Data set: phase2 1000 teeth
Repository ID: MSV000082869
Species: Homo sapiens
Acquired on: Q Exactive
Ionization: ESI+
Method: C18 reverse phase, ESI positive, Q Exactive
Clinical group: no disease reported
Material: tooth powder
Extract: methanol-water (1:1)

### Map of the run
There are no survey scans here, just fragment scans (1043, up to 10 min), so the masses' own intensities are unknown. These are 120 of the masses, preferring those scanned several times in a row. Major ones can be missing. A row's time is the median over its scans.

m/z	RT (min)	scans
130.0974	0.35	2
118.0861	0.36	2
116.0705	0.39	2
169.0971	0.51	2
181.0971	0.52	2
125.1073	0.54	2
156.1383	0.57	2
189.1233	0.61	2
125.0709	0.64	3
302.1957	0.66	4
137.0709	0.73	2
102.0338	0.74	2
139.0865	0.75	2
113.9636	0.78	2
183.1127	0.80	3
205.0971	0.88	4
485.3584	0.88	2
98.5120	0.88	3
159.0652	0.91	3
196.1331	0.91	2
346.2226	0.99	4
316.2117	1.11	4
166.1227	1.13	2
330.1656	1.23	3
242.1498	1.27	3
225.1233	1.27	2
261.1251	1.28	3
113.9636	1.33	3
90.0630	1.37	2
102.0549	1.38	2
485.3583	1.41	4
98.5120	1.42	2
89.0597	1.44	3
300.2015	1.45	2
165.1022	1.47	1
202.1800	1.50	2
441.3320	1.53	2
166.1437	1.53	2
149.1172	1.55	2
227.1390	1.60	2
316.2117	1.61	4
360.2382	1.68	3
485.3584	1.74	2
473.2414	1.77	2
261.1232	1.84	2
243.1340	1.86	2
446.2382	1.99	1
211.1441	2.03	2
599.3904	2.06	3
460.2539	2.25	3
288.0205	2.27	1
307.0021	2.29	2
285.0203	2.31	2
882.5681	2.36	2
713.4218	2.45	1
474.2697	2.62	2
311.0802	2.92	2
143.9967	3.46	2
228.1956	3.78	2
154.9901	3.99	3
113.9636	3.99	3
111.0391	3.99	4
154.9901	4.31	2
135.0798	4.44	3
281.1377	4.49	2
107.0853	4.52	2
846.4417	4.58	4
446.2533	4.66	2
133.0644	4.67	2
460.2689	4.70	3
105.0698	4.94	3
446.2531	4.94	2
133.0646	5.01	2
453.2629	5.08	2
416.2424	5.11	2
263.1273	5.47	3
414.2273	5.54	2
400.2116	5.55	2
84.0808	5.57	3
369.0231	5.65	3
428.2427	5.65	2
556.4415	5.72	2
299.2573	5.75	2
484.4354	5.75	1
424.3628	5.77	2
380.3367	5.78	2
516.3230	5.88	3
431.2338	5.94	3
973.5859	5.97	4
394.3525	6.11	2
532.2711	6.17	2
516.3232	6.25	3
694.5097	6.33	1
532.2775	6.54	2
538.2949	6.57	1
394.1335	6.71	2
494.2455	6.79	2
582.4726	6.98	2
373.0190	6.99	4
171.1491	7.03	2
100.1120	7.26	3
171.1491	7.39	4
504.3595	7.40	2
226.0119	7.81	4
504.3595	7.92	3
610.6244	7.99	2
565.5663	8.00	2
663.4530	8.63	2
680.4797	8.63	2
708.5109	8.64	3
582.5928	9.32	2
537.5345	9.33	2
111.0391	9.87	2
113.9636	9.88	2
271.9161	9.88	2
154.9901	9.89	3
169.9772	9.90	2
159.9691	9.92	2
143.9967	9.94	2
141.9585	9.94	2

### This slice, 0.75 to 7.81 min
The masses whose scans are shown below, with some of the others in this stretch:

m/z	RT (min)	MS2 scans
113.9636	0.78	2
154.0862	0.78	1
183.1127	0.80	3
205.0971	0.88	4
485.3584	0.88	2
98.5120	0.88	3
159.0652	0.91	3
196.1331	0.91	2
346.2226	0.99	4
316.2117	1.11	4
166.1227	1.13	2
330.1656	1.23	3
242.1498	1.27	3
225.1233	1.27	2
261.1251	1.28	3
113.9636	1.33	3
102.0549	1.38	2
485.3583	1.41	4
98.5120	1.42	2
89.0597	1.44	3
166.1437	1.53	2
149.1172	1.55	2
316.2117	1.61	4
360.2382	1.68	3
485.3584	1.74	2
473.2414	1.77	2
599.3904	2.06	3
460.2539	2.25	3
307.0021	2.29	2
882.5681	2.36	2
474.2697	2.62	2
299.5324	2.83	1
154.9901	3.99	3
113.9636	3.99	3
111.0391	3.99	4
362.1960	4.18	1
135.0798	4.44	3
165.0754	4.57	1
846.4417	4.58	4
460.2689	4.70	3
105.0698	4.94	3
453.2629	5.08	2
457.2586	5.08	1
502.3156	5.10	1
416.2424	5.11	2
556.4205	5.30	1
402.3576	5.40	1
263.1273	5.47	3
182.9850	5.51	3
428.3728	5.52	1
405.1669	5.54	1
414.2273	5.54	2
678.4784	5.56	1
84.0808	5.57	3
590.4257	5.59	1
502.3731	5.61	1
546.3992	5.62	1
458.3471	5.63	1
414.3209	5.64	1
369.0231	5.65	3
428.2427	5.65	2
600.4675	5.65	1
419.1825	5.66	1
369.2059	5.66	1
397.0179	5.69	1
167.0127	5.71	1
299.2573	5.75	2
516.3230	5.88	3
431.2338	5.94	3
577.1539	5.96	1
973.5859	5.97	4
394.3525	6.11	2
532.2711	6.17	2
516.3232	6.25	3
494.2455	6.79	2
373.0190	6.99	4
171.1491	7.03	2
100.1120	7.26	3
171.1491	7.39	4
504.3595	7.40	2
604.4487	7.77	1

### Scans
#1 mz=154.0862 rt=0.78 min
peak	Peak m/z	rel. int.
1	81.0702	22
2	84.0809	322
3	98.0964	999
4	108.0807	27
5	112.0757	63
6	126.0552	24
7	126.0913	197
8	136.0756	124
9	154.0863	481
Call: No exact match. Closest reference: 4-Methylcatechol, Cc1ccc(O)c(O)c1 ([M+H]+ 125.0597), shifted by +29.0265 (+CH3N). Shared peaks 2, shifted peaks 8. Ion C8H12NO2+, neutral C8H11NO2. The formula is firmer than the structure.
Peak formulas, by exact mass:
  81.0702 C6H9+ loss of C2H3NO2
  84.0809 C5H10N+ loss of C3H2O2
  98.0964 C6H12N+ loss of C2O2
  108.0807 C7H10N+ loss of CH2O2
  112.0757 C6H10NO+ loss of C2H2O
  126.0913 C7H12NO+ loss of CO
  136.0756 C8H10NO+ loss of H2O
  154.0863 precursor

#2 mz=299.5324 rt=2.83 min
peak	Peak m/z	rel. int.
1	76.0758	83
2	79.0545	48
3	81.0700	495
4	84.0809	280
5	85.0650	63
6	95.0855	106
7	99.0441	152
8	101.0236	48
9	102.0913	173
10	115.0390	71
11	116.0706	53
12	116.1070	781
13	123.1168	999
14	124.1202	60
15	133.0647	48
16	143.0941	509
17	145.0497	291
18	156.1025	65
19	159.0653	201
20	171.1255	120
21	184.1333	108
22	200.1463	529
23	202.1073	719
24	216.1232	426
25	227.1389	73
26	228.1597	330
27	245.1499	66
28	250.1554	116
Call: Small ions: 99.0441 C5H7O2+, 95.0855 C7H11+, 85.0650 C5H9O+, 84.0809 C5H10N+, 81.0700 C6H9+, 76.0758 C3H10NO+.

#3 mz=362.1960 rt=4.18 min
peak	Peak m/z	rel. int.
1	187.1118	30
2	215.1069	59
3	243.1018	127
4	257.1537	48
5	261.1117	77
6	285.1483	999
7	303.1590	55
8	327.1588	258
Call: Ion formula C20H28NO5+; adduct and structure open. (p = 1.00).
Peak formulas, by exact mass:
  215.1069 C14H15O2+
  243.1018 C15H15O3+
  257.1537 C17H21O2+
  261.1117 C15H17O4+
  285.1483 C18H21O3+ loss of C2H7NO2
  303.1590 C18H23O4+ loss of C2H5NO
  327.1588 C20H23O4+ loss of H2O + NH3

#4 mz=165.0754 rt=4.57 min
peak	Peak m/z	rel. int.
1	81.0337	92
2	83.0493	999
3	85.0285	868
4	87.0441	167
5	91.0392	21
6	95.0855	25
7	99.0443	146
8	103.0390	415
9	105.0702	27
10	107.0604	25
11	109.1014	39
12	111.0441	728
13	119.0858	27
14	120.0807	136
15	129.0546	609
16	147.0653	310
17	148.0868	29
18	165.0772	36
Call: C6H12O5, [M+H]+: 2-deoxyglucose or an isomer (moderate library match). O=CCC(O)C(O)C(O)CO.
Peak formulas, by exact mass:
  81.0337 C5H5O+
  83.0493 C5H7O+
  85.0285 C4H5O2+
  87.0441 C4H7O2+ loss of C2H6O3
  91.0392 C3H7O3+ loss of C3H6O2
  99.0443 C5H7O2+
  103.0390 C4H7O3+ loss of C2H6O2
  111.0441 C6H7O2+ loss of 3 H2O
  129.0546 C6H9O3+ loss of 2 H2O
  147.0653 C6H11O4+ loss of H2O
  165.0772 precursor

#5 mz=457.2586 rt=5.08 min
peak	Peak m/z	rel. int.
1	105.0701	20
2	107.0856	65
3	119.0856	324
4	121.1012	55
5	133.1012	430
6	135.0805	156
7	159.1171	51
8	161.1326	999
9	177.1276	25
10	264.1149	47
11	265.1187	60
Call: Ion formula probably C27H37O6+. This ion alone may not settle the call. (p = 0.79).
Peak formulas, by exact mass:
  107.0856 C8H11+
  119.0856 C9H11+
  121.1012 C9H13+
  133.1012 C10H13+
  135.0805 C9H11O+
  159.1171 C12H15+
  161.1326 C12H17+

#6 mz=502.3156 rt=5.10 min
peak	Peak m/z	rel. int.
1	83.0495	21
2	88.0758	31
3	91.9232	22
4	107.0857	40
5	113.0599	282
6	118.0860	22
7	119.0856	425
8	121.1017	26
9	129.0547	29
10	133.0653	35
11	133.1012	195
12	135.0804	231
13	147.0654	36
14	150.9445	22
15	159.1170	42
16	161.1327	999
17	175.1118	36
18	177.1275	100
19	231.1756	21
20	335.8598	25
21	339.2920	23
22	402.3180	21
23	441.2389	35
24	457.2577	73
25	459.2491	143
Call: Ion formula C29H44NO6+; adduct and structure open. (p = 0.96).
Peak formulas, by exact mass:
  113.0599 C6H9O2+
  119.0856 C9H11+
  133.1012 C10H13+
  135.0804 C9H11O+
  159.1170 C12H15+
  161.1327 C12H17+
  177.1275 C12H17O+
  457.2577 C27H37O6+ loss of C2H7N

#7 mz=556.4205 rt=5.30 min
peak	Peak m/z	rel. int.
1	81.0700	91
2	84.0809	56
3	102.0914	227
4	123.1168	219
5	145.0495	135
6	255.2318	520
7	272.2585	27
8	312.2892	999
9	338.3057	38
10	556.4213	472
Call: Ion formula probably C31H58NO7+. (p = 0.81).
Peak formulas, by exact mass:
  81.0700 C6H9+
  84.0809 C5H10N+
  102.0914 C5H12NO+
  123.1168 C9H15+
  145.0495 C6H9O4+
  255.2318 C16H31O2+
  312.2892 C19H38NO2+
  556.4213 precursor

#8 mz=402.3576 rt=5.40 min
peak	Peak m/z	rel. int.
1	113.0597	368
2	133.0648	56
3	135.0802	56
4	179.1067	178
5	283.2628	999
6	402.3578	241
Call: Precursor ion composition C23H48NO4+; no structure assigned.
Peak formulas, by exact mass:
  113.0597 C6H9O2+
  133.0648 C9H9O+
  135.0802 C9H11O+
  179.1067 C11H15O2+
  283.2628 C18H35O2+
  402.3578 precursor

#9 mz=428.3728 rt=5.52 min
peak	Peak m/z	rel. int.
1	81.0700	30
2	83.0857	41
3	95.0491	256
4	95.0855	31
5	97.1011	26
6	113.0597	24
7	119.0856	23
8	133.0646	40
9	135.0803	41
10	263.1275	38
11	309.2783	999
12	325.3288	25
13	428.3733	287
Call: Ion formula C25H50NO4+; adduct and structure open. (p = 0.95).
Peak formulas, by exact mass:
  83.0857 C6H11+
  95.0491 C6H7O+
  135.0803 C9H11O+
  309.2783 C20H37O2+
  428.3733 precursor

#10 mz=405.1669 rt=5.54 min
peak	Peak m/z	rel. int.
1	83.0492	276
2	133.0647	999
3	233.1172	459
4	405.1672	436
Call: C23H26NaO5+; most likely C23H26O5 as [M+Na]+. No structure assigned. (p = 0.88). Likely class: Benzene and substituted derivatives. This ion alone may not settle the call.
Peak formulas, by exact mass:
  83.0492 C5H7O+
  133.0647 C9H9O+
  233.1172 C14H17O3+
  405.1672 precursor

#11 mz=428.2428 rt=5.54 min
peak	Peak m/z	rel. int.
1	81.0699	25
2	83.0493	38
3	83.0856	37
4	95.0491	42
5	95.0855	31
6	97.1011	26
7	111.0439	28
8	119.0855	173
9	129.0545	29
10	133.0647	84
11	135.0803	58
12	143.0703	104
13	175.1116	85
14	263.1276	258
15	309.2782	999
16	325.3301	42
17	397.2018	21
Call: Ion formula probably C25H34NO5+. A better scan would help confirm this. Much of the strong signal is not assigned to this ion.

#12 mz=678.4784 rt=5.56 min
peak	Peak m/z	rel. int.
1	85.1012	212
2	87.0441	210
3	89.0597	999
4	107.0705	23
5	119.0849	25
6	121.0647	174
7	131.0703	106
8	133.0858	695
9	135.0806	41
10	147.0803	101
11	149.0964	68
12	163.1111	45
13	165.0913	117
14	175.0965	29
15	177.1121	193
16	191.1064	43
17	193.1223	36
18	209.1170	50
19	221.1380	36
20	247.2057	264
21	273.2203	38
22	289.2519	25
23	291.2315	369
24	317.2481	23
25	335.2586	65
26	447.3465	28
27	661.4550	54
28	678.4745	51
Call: Tentatively CCCCCCCCCc1ccc(OCCOCCOCCOCCOCCOCCOCCOCCOCCOCCO)cc1 or a related isomer (C35H64O11, [M+NH4]+). (p = 0.52). Likely class: Phenol ethers.
Peak formulas, by exact mass:
  85.1012 C6H13+
  87.0441 C4H7O2+
  89.0597 C4H9O2+
  121.0647 C8H9O+
  131.0703 C6H11O3+
  133.0858 C6H13O3+
  135.0806 C9H11O+
  147.0803 C10H11O+
  149.0964 C10H13O+
  163.1111 C11H15O+
  165.0913 C10H13O2+
  177.1121 C8H17O4+
  191.1064 C12H15O2+
  209.1170 C12H17O3+
  247.2057 C17H27O+
  291.2315 C19H31O2+
  335.2586 C21H35O3+
  661.4550 C35H65O11+ loss of NH3
  678.4745 precursor
Chance of each structure for C35H64O11 [M+NH4]+:
  CCCCCCCCCc1ccc(OCCOCCOCCOCCOCCOCCOCCOCCOCCOCCO)cc1, p=0.18
  CCCCCCC(C)(C)c1ccc(OCCOCCOCCOCCOCCOCCOCCOCCOCCOCCO)cc1, p=0.14
  CC(C)CC(C)CC(C)c1ccc(OCCOCCOCCOCCOCCOCCOCCOCCOCCOCCO)cc1, p=0.06
  none of these, p=0.62

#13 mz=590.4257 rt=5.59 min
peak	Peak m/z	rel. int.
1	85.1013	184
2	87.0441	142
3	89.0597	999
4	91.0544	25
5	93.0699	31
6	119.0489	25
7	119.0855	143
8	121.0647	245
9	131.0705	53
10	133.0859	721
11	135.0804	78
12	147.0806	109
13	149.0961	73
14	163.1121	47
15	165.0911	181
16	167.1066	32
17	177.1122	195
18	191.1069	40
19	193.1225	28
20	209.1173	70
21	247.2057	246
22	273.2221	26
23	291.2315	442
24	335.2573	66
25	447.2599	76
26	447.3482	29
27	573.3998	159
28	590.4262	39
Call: Tentatively CCCCCCCCCc1ccc(OCCOCCOCCOCCOCCOCCOCCOCCO)cc1 or a related isomer (C31H56O9, [M+NH4]+). (p = 0.52).
Peak formulas, by exact mass:
  85.1013 C6H13+
  87.0441 C4H7O2+
  119.0855 C9H11+
  121.0647 C8H9O+
  131.0705 C6H11O3+
  135.0804 C9H11O+
  147.0806 C10H11O+
  149.0961 C10H13O+
  163.1121 C11H15O+
  165.0911 C10H13O2+
  209.1173 C12H17O3+
  247.2057 C17H27O+
  291.2315 C19H31O2+
  447.2599 C22H39O9+
  573.3998 C31H57O9+ loss of NH3
  590.4262 precursor
Chance of each structure for C31H56O9 [M+NH4]+:
  CCCCCCCCCc1ccc(OCCOCCOCCOCCOCCOCCOCCOCCO)cc1, p=0.30
  CCCCCCC(C)(C)c1ccc(OCCOCCOCCOCCOCCOCCOCCOCCO)cc1, p=0.20
  none of these, p=0.50

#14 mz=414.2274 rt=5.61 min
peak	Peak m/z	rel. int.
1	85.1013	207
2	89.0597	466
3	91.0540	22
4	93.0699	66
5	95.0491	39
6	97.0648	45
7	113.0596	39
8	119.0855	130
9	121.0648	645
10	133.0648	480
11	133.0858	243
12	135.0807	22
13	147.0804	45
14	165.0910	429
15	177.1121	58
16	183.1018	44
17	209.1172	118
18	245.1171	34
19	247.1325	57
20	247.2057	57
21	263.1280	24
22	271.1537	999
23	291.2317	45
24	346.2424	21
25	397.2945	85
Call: C24H32NO5+; most likely C24H28O5 as [M+NH4]+. No structure assigned. (p = 0.75).
Peak formulas, by exact mass:
  85.1013 C6H13+
  93.0699 C7H9+
  97.0648 C6H9O+
  119.0855 C9H11+
  121.0648 C8H9O+
  133.0648 C9H9O+
  147.0804 C10H11O+
  165.0910 C10H13O2+
  183.1018 C10H15O3+
  209.1172 C12H17O3+
  247.1325 C15H19O3+
  247.2057 C17H27O+
  271.1537 C14H23O5+

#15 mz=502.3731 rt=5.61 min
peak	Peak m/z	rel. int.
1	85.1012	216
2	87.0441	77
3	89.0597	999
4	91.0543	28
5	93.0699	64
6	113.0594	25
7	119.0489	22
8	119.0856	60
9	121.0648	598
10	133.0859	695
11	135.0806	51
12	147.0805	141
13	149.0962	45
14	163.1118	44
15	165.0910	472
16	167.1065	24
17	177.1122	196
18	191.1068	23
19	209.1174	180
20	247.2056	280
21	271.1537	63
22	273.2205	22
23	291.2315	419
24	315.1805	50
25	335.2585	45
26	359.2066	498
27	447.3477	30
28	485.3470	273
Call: C27H52NO7+; most likely C27H48O7 as [M+NH4]+. No structure assigned. (p = 1.00). Likely class: Benzene and substituted derivatives.
Peak formulas, by exact mass:
  85.1012 C6H13+
  87.0441 C4H7O2+
  93.0699 C7H9+
  119.0856 C9H11+
  121.0648 C8H9O+
  135.0806 C9H11O+
  147.0805 C10H11O+
  149.0962 C10H13O+
  163.1118 C11H15O+
  165.0910 C10H13O2+
  209.1174 C12H17O3+
  247.2056 C17H27O+
  271.1537 C14H23O5+
  315.1805 C16H27O6+
  359.2066 C18H31O7+
  485.3470 C27H49O7+ loss of NH3
Chance of each structure for C27H48O7 [M+NH4]+:
  CCCCCCC(C)(C)c1ccc(OCCOCCOCCOCCOCCOCCO)cc1, p=0.21
  CCCCCCCCCc1ccc(OCCOCCOCCOCCOCCOCCO)cc1, p=0.14
  none of these, p=0.65

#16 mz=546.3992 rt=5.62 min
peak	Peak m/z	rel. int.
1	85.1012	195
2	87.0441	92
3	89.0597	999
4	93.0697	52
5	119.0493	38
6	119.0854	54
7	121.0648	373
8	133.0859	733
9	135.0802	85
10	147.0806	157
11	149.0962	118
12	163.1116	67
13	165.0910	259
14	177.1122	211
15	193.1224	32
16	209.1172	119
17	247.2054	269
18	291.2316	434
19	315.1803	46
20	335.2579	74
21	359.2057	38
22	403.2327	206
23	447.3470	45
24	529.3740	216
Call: Tentatively CCCCCCCCCc1ccc(OCCOCCOCCOCCOCCOCCOCCO)cc1 or a related isomer (C29H52O8, [M+NH4]+). (p = 0.52).
Peak formulas, by exact mass:
  85.1012 C6H13+
  87.0441 C4H7O2+
  93.0697 C7H9+
  119.0854 C9H11+
  121.0648 C8H9O+
  135.0802 C9H11O+
  147.0806 C10H11O+
  149.0962 C10H13O+
  163.1116 C11H15O+
  165.0910 C10H13O2+
  209.1172 C12H17O3+
  247.2054 C17H27O+
  291.2316 C19H31O2+
  315.1803 C16H27O6+
  403.2327 C20H35O8+
  447.3470 C28H47O4+
  529.3740 C29H53O8+ loss of NH3
Chance of each structure for C29H52O8 [M+NH4]+:
  CCCCCCCCCc1ccc(OCCOCCOCCOCCOCCOCCOCCO)cc1, p=0.22
  CCCCCCC(C)(C)c1ccc(OCCOCCOCCOCCOCCOCCOCCO)cc1, p=0.18
  none of these, p=0.60

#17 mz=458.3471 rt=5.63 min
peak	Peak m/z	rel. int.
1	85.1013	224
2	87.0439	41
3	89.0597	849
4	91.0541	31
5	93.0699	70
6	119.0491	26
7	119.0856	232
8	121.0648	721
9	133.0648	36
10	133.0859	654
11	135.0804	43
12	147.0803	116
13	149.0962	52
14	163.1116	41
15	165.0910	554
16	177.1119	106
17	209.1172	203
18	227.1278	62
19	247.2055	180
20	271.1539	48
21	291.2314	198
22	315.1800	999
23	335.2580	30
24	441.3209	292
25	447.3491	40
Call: C25H48NO6+; most likely C25H44O6 as [M+NH4]+. No structure assigned. (p = 1.00).
Peak formulas, by exact mass:
  85.1013 C6H13+
  87.0439 C4H7O2+
  93.0699 C7H9+
  119.0856 C9H11+
  121.0648 C8H9O+
  135.0804 C9H11O+
  147.0803 C10H11O+
  149.0962 C10H13O+
  163.1116 C11H15O+
  165.0910 C10H13O2+
  209.1172 C12H17O3+
  227.1278 C12H19O4+
  247.2055 C17H27O+
  271.1539 C14H23O5+
  315.1800 C16H27O6+
  441.3209 C25H45O6+ loss of NH3
Chance of each structure for C25H44O6 [M+NH4]+:
  CCCCCCC(C)(C)c1ccc(OCCOCCOCCOCCOCCO)cc1, p=0.28
  CCCCCCCCCc1ccc(OCCOCCOCCOCCOCCO)cc1, p=0.14
  none of these, p=0.58

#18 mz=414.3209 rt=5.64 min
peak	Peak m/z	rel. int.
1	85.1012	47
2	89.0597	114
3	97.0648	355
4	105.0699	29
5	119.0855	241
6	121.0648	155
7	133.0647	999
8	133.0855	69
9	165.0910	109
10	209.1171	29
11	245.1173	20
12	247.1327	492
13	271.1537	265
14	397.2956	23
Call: C23H44NO5+; most likely C23H40O5 as [M+NH4]+. No structure assigned. (p = 0.99).
Peak formulas, by exact mass:
  85.1012 C6H13+
  97.0648 C6H9O+
  119.0855 C9H11+
  121.0648 C8H9O+
  133.0647 C9H9O+
  165.0910 C10H13O2+
  271.1537 C14H23O5+
Chance of each structure for C23H40O5 [M+NH4]+:
  nonoxynol 4, CCCCCCCCCc1ccc(OCCOCCOCCOCCO)cc1, p=0.28
  CCCCCCC(C)(C)c1ccc(OCCOCCOCCOCCO)cc1, p=0.24
  none of these, p=0.48

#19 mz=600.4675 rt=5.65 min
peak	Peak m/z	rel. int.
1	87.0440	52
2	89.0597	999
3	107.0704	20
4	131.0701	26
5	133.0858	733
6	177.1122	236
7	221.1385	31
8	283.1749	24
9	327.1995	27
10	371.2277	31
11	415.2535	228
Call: [M+NH4]+ of C30H62O10; probably Polidocanol, CCCCCCCCCCCCOCCOCCOCCOCCOCCOCCOCCOCCOCCO or a near isomer. (p = 0.86).
Peak formulas, by exact mass:
  87.0440 C4H7O2+
  89.0597 C4H9O2+
  133.0858 C6H13O3+
  177.1122 C8H17O4+
  415.2535 C18H39O10+

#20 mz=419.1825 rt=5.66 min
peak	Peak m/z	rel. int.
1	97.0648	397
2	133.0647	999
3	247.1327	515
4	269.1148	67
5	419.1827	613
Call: Ion formula probably C24H28NaO5+. (p = 0.67).
Peak formulas, by exact mass:
  97.0648 C6H9O+
  133.0647 C9H9O+
  247.1327 C15H19O3+
  269.1148 C15H18NaO3+
  419.1827 precursor

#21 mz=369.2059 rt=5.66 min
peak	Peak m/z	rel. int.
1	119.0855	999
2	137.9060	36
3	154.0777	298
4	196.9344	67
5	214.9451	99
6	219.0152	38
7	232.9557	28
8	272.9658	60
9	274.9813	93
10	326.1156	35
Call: Ion formula probably C23H29O4+. A better scan would help confirm this. (p = 0.70).
Peak formulas, by exact mass:
  119.0855 C9H11+
  154.0777 C12H10+•

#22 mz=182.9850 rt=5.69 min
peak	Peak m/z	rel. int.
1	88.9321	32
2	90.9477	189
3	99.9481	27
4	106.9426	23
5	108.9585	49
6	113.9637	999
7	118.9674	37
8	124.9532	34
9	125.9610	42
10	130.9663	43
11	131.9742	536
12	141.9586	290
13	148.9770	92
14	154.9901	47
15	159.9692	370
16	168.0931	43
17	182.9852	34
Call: Reads as iron adduct ion (FeC5H7N2O2+). (p = 0.91)

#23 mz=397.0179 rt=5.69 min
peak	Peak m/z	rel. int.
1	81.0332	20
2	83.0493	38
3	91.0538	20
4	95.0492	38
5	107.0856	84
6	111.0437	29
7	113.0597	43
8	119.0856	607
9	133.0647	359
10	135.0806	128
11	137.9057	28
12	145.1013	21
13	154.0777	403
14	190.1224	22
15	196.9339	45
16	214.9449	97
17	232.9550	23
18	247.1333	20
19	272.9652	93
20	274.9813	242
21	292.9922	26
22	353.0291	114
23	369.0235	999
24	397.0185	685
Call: Precursor loses CO to 369.0235, CO2 to 353.0291. Small ions: 135.0806 C9H11O+, 119.0856 C9H11+, 107.0856 C8H11+. Ranked ion formulas (unconfirmed): C19H14BrN2O3+, score 0.25.

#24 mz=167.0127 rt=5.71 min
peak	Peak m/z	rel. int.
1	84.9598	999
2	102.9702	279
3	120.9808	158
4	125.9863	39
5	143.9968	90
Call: Reads as inorganic or metal-containing ion. (p = 0.80)

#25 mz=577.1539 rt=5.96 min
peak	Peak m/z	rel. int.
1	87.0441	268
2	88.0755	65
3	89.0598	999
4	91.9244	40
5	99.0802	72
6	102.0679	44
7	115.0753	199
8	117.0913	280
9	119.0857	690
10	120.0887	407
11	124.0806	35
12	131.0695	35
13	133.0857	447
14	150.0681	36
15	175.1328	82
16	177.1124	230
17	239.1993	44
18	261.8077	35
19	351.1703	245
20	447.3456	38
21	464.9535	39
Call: Small ions: 133.0857 C6H13O3+, 119.0857 C9H11+, 117.0913 C6H13O2+, 115.0753 C6H11O2+, 99.0802 C6H11O+, 89.0598 C4H9O2+, 88.0755 C4H10NO+, 87.0441 C4H7O2+.

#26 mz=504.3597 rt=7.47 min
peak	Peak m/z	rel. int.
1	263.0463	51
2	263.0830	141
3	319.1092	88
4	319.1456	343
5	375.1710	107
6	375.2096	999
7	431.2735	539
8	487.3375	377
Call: Ion formula C30H51NO3P+; adduct and structure open. This ion alone may not settle the call. (p = 0.94).
Peak formulas, by exact mass:
  263.0830 C14H16O3P+
  319.1456 C18H24O3P+
  375.2096 C22H32O3P+

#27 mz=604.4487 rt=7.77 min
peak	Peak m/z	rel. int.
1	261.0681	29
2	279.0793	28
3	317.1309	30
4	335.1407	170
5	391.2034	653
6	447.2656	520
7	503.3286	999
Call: Ranked ion formulas (unconfirmed): C36H63NO4P+, score 0.23.

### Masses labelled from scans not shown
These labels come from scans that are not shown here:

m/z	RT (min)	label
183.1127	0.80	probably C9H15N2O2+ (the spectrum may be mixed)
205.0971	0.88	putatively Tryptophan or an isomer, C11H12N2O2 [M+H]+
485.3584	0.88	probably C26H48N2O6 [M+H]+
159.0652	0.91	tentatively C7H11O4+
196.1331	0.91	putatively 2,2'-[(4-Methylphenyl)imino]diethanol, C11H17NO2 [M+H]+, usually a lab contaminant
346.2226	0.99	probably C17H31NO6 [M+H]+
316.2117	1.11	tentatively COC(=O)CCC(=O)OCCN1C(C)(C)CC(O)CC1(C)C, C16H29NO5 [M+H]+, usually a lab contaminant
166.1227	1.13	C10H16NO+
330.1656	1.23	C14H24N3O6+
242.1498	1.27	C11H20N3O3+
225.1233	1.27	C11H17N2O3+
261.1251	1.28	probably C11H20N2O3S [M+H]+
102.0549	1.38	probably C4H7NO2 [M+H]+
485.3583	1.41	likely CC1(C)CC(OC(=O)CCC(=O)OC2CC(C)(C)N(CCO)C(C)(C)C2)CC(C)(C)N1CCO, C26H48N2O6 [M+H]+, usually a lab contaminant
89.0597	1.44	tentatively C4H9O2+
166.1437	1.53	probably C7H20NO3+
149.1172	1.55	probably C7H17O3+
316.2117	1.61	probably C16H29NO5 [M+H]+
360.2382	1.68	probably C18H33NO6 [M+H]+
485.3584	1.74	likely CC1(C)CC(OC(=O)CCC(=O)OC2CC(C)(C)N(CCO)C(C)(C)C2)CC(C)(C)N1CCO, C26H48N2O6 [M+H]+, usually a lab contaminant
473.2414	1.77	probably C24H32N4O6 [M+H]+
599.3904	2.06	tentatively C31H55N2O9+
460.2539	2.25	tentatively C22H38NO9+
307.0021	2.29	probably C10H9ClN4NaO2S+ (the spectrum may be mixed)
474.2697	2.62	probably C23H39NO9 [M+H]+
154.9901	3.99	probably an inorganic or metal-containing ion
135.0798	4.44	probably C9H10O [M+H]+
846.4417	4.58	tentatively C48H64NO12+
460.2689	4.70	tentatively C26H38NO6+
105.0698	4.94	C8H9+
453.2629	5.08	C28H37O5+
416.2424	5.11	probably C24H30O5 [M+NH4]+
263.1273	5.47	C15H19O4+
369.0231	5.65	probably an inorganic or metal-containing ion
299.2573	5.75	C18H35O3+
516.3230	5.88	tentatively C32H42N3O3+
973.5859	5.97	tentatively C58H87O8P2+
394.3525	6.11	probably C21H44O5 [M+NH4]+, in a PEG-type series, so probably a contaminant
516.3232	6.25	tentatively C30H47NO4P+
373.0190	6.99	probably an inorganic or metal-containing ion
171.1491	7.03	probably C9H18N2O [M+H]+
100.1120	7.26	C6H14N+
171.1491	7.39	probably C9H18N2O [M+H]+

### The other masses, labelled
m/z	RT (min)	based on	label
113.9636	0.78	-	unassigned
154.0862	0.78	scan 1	probably C8H11NO2 [M+H]+
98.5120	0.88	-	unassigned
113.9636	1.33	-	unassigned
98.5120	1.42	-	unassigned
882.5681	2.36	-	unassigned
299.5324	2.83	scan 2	unassigned
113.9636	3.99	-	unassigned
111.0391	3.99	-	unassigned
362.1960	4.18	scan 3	C20H28NO5+
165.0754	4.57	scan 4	tentatively 2-deoxyglucose or an isomer, C6H12O5 [M+H]+
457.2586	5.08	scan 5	tentatively C27H37O6+
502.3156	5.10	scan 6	C29H44NO6+
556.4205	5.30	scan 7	tentatively C31H58NO7+
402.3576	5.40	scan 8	C23H48NO4+
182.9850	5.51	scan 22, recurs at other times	probably an iron adduct ion (perhaps background, or a peak's tail)
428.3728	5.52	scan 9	C25H50NO4+
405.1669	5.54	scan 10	probably C23H26O5 [M+Na]+
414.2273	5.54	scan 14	probably C24H28O5 [M+NH4]+
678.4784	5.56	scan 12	tentatively CCCCCCCCCc1ccc(OCCOCCOCCOCCOCCOCCOCCOCCOCCOCCO)cc1 or an isomer, C35H64O11 [M+NH4]+, usually a lab contaminant
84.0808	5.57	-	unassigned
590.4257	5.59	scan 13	tentatively CCCCCCCCCc1ccc(OCCOCCOCCOCCOCCOCCOCCOCCO)cc1 or an isomer, C31H56O9 [M+NH4]+, usually a lab contaminant
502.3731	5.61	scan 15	probably C27H48O7 [M+NH4]+, in a PEG-type series, so probably a contaminant
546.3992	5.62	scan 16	tentatively CCCCCCCCCc1ccc(OCCOCCOCCOCCOCCOCCOCCO)cc1 or an isomer, C29H52O8 [M+NH4]+, usually a lab contaminant
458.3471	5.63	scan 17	probably C25H44O6 [M+NH4]+, in a PEG-type series, so probably a contaminant
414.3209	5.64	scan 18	probably C23H40O5 [M+NH4]+, in a PEG-type series, so probably a contaminant
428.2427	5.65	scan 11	tentatively C25H34NO5+ (the spectrum may be mixed)
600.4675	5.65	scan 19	likely Polidocanol or an isomer, C30H62O10 [M+NH4]+, usually a lab contaminant
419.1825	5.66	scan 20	tentatively C24H28NaO5+
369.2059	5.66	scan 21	tentatively C23H29O4+
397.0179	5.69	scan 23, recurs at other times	unassigned (perhaps background, or a peak's tail)
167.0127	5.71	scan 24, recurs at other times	probably an inorganic or metal-containing ion (perhaps background, or a peak's tail)
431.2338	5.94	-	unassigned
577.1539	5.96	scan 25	unassigned
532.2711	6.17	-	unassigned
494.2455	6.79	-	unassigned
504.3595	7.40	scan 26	probably C30H51NO3P+
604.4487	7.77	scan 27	unassigned